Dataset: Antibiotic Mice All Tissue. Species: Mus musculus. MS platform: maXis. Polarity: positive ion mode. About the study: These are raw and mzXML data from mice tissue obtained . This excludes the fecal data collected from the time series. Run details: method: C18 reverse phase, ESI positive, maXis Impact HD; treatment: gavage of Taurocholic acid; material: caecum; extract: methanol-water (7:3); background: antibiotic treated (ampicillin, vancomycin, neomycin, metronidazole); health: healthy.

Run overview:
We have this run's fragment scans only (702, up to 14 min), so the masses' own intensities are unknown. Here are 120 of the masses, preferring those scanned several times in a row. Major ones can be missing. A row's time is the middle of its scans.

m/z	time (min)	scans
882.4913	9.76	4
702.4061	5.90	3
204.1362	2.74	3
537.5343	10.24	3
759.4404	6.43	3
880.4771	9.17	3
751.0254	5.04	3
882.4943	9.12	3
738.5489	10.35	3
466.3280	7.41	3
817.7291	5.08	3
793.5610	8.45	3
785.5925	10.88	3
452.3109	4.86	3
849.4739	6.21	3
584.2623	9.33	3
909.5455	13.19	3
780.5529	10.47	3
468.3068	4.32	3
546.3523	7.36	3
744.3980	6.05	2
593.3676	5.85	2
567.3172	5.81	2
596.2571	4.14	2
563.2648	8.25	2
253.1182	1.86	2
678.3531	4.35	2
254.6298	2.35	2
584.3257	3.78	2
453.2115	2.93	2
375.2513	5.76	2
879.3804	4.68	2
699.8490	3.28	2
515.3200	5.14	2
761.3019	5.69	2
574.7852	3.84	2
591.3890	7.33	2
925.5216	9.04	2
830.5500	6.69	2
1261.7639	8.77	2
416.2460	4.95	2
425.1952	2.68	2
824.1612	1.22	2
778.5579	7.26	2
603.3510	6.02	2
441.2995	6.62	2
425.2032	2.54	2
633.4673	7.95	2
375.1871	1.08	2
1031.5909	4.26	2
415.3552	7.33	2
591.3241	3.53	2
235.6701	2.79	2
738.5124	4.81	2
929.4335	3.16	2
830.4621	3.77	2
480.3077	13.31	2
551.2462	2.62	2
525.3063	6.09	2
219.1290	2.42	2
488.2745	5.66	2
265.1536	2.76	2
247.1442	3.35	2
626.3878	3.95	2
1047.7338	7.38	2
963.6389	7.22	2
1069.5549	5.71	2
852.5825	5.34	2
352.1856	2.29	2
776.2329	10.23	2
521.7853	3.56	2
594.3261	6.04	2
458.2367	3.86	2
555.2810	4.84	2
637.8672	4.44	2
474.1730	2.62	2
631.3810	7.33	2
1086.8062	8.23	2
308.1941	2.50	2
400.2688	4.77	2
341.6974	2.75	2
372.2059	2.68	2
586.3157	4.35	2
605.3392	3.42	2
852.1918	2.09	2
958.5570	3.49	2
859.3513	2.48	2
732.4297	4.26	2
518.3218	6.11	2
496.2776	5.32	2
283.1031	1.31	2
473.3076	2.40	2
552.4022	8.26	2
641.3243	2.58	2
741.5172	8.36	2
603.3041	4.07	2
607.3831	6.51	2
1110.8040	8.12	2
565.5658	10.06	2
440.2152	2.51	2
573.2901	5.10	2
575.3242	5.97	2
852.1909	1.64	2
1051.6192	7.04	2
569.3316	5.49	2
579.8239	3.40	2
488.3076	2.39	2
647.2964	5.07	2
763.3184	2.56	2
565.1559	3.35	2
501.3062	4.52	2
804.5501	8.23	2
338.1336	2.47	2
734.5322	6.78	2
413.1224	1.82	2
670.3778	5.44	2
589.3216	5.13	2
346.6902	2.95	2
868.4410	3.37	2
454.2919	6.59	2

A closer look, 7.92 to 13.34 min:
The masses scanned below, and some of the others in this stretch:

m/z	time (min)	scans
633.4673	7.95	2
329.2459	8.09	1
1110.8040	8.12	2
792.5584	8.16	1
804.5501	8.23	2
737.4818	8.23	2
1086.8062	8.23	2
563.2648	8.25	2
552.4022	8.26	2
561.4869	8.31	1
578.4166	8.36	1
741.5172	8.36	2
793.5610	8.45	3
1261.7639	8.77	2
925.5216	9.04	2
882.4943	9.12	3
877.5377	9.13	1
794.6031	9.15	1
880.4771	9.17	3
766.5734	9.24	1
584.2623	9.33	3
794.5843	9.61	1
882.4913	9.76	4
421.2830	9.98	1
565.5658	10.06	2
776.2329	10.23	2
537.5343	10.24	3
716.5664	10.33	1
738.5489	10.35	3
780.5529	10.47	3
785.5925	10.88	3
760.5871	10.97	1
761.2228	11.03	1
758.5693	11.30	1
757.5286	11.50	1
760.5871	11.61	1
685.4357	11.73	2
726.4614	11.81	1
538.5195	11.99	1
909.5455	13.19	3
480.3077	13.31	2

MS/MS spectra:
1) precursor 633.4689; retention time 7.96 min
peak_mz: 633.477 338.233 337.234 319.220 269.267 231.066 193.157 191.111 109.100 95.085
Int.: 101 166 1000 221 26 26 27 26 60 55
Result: Tentative composition C36H66NaO7+.
Peak formulas, by exact mass: 95.085 C7H11+ | 109.100 C8H13+
Ranked candidates for C36H66O7 [M+Na]+: CCCCCC=CCC(O)C(O)CCCCCCCC(=O)OC(CCCCCCCC(=O)O)C(O)CC=CCCCCC (in silico) 0.06 | CCCCCC=CCC(O)C(O)CCCCCCCC(=O)OC(CC=CCCCCC)C(O)CCCCCCCC(=O)O (in silico) 0.03 | CCCCCCC(O)CC=CCCCCCCC(O)C(=O)OC(CCCCCCC=CCC(O)CCCCCC)C(=O)O (in silico) 0.03 | none of these 0.88

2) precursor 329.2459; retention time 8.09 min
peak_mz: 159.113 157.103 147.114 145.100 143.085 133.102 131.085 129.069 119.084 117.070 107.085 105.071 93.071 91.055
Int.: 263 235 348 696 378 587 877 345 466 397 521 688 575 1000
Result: Composition C22H33O2+; not identified further.
Peak formulas, by exact mass: 91.055 C7H7+ | 105.071 C8H9+ | 107.085 C8H11+ | 117.070 C9H9+ | 119.084 C9H11+ | 129.069 C10H9+ | 131.085 C10H11+ | 133.102 C10H13+ | 143.085 C11H11+ | 145.100 C11H13+

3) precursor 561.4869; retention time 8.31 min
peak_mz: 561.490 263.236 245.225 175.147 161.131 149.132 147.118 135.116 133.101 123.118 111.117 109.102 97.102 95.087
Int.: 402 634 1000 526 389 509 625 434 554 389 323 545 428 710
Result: Composition C36H65O4+; not identified further. Likely class: Fatty Acyls.
Peak formulas, by exact mass: 97.102 C7H13+ | 111.117 C8H15+ | 133.101 C10H13+ | 135.116 C10H15+ | 147.118 C11H15+ | 149.132 C11H17+ | 175.147 C13H19+ | 245.225 C18H29+ | 263.236 C18H31O+ | 561.490 precursor

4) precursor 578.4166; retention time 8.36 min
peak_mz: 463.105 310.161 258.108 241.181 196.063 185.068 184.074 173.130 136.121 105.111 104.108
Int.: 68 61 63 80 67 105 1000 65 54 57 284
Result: Lipid: LPC 22:1 (C30H60NO7P, [M+H]+).
Peak formulas, by exact mass: 185.068 C8H11NO4+• | 258.108 C8H21NO6P+

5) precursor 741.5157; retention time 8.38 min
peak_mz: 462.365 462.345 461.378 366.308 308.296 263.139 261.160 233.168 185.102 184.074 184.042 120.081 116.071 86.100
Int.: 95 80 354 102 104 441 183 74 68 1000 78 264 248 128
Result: Ion C40H74N2O8P+, likely [M+NH4]+ of C40H70NO8P; structure open. Likely class: Glycerophospholipids.
Peak formulas, by exact mass: 116.071 C5H10NO2+ | 184.074 C5H15NO4P+ | 308.296 C20H38NO+

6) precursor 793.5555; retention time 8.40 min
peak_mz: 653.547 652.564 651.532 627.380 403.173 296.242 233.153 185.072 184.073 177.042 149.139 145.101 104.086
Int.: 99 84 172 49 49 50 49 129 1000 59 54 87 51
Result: Small ions: 149.139 C5H17N4O+, 145.101 C11H13+. No confident formula. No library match.

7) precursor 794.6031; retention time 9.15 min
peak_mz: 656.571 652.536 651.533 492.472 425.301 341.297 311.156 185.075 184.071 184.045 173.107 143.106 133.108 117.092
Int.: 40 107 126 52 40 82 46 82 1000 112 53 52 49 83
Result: [M+H]+ of PC O-38:5, C46H84NO7P (rule-based lipid annotation).
Peak formulas, by exact mass: 117.092 C6H13O2+ | 143.106 C8H15O2+ | 656.571 C39H79NO4P+

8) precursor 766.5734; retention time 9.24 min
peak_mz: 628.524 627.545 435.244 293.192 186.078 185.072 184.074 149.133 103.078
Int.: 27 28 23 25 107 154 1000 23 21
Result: Level 3: PC O-36:5 | C44H80NO7P | [M+H]+.

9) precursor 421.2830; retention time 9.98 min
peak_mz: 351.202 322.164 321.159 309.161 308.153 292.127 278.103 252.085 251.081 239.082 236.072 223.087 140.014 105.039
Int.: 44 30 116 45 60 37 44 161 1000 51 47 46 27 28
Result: Ion C27H37N2O2+, likely [M+H]+ of C27H36N2O2; structure open. Likely class: Anthracenes.
Peak formulas, by exact mass: 223.087 C14H11N2O+ | 236.072 C15H10NO2+ | 239.082 C14H11N2O2+ | 251.081 C15H11N2O2+ | 309.161 C19H21N2O2+ | 321.159 C20H21N2O2+
Ranked candidates for C27H36N2O2 [M+H]+: 1-(2-ethylhexylamino)-4-(pentylamino)anthracene-9,10-dione, CCCCCNc1ccc(NCC(CC)CCCC)c2c1C(=O)c1ccccc1C2=O 0.10 | CCCCCCCCNc1ccc(NCCCCC)c2c1C(=O)c1ccccc1C2=O (in silico) 0.09 | CCCCC(CC)CNc1ccc(NCCC(C)C)c2c1C(=O)c1ccccc1C2=O 0.09 | none of these 0.72

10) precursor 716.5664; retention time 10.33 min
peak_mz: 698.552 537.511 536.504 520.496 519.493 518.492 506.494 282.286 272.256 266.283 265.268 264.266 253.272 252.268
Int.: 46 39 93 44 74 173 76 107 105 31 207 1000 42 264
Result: Ion C40H78NO9+, likely [M+H]+ of C40H77NO9; structure open. Likely class: Sphingolipids.
Peak formulas, by exact mass: 252.268 C17H34N+ | 264.266 C18H34N+ | 272.256 C16H34NO2+ | 506.494 C33H64NO2+ | 518.492 C34H64NO2+ | 536.504 C34H66NO3+ | 698.552 C40H76NO8+ (H2O lost)

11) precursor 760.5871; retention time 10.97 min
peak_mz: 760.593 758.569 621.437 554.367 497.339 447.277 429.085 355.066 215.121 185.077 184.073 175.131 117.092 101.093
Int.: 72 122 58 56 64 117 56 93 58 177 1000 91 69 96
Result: Lipid: PC 34:1 (C42H82NO8P, [M+H]+).
Peak formulas, by exact mass: 117.092 C6H13O2+ | 184.073 C5H15NO4P+

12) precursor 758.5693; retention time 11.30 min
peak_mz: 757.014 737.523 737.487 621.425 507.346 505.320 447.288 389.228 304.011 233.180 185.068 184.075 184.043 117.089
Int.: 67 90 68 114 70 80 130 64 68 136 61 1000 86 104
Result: [M+H]+ of PC 34:2, C42H80NO8P.
Peak formulas, by exact mass: 184.075 C12H10NO+ | 447.288 C23H44O6P+ | 507.346 C26H52O7P+

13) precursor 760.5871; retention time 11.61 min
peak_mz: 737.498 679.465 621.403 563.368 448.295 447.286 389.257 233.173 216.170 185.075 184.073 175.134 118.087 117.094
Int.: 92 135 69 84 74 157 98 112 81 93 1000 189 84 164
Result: phosphatidylcholine; PC 34:1; C42H82NO8P; [M+H]+. Sum composition; the individual chains are not resolved.
Peak formulas, by exact mass: 118.087 C5H12NO2+ | 175.134 C9H19O3+ | 184.073 C5H15NO4P+ | 233.173 C12H25O4+ | 447.286 C23H44O6P+ | 563.368 C29H56O8P+

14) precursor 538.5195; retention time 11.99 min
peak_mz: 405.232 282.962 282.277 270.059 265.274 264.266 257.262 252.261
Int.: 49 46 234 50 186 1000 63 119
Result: Fragments are those of a ceramide. Mass fits Cer 18:1;O2/16:0, C34H67NO3, as [M+H]+.
Peak formulas, by exact mass: 264.266 C18H34N+ | 282.277 C18H36NO+

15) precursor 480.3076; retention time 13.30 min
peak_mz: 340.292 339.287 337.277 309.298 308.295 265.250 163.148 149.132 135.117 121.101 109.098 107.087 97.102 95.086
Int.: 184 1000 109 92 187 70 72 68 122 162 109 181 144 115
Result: LPE 18:1, C23H46NO7P, [M+H]+; lysophosphatidylethanolamine by its class-specific fragments.
Peak formulas, by exact mass: 95.086 C7H11+ | 97.102 C7H13+ | 121.101 C9H13+ | 135.117 C10H15+ | 149.132 C11H17+ | 163.148 C12H19+ | 308.295 C20H38NO+ | 339.287 C21H39O3+

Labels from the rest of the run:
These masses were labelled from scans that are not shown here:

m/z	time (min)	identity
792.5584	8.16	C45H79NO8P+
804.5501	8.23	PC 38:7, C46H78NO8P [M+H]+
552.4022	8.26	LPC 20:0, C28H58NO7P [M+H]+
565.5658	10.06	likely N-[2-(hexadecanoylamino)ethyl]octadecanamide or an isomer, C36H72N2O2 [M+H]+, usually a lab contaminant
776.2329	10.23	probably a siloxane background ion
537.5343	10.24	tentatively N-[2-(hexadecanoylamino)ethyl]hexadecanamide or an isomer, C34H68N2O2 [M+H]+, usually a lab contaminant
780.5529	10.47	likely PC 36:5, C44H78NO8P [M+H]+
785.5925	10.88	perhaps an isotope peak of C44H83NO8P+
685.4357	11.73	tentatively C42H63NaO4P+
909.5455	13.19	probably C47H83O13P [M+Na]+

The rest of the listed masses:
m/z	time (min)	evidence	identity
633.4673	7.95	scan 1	tentatively C36H66NaO7+
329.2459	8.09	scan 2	C22H33O2+
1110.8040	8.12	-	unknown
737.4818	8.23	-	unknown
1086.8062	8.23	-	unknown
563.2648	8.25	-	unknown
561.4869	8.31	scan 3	C36H65O4+
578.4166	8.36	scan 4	LPC 22:1, C30H60NO7P [M+H]+
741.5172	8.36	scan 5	probably C40H70NO8P [M+NH4]+
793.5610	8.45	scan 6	unknown
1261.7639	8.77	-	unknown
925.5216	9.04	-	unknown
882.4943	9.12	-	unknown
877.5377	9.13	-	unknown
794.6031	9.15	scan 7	PC O-38:5, C46H84NO7P [M+H]+
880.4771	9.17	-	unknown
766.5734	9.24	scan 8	PC O-36:5, C44H80NO7P [M+H]+
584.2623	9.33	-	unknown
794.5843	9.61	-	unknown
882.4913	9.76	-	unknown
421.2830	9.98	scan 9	probably C27H36N2O2 [M+H]+
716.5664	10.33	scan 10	probably C40H77NO9 [M+H]+
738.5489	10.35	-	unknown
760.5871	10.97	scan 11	PC 34:1, C42H82NO8P [M+H]+
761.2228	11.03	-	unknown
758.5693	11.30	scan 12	PC 34:2, C42H80NO8P [M+H]+
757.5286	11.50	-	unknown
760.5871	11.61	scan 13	PC 34:1, C42H82NO8P [M+H]+
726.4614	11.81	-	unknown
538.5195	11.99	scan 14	Cer 18:1;O2/16:0, C34H67NO3 [M+H]+
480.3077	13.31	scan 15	LPE 18:1, C23H46NO7P [M+H]+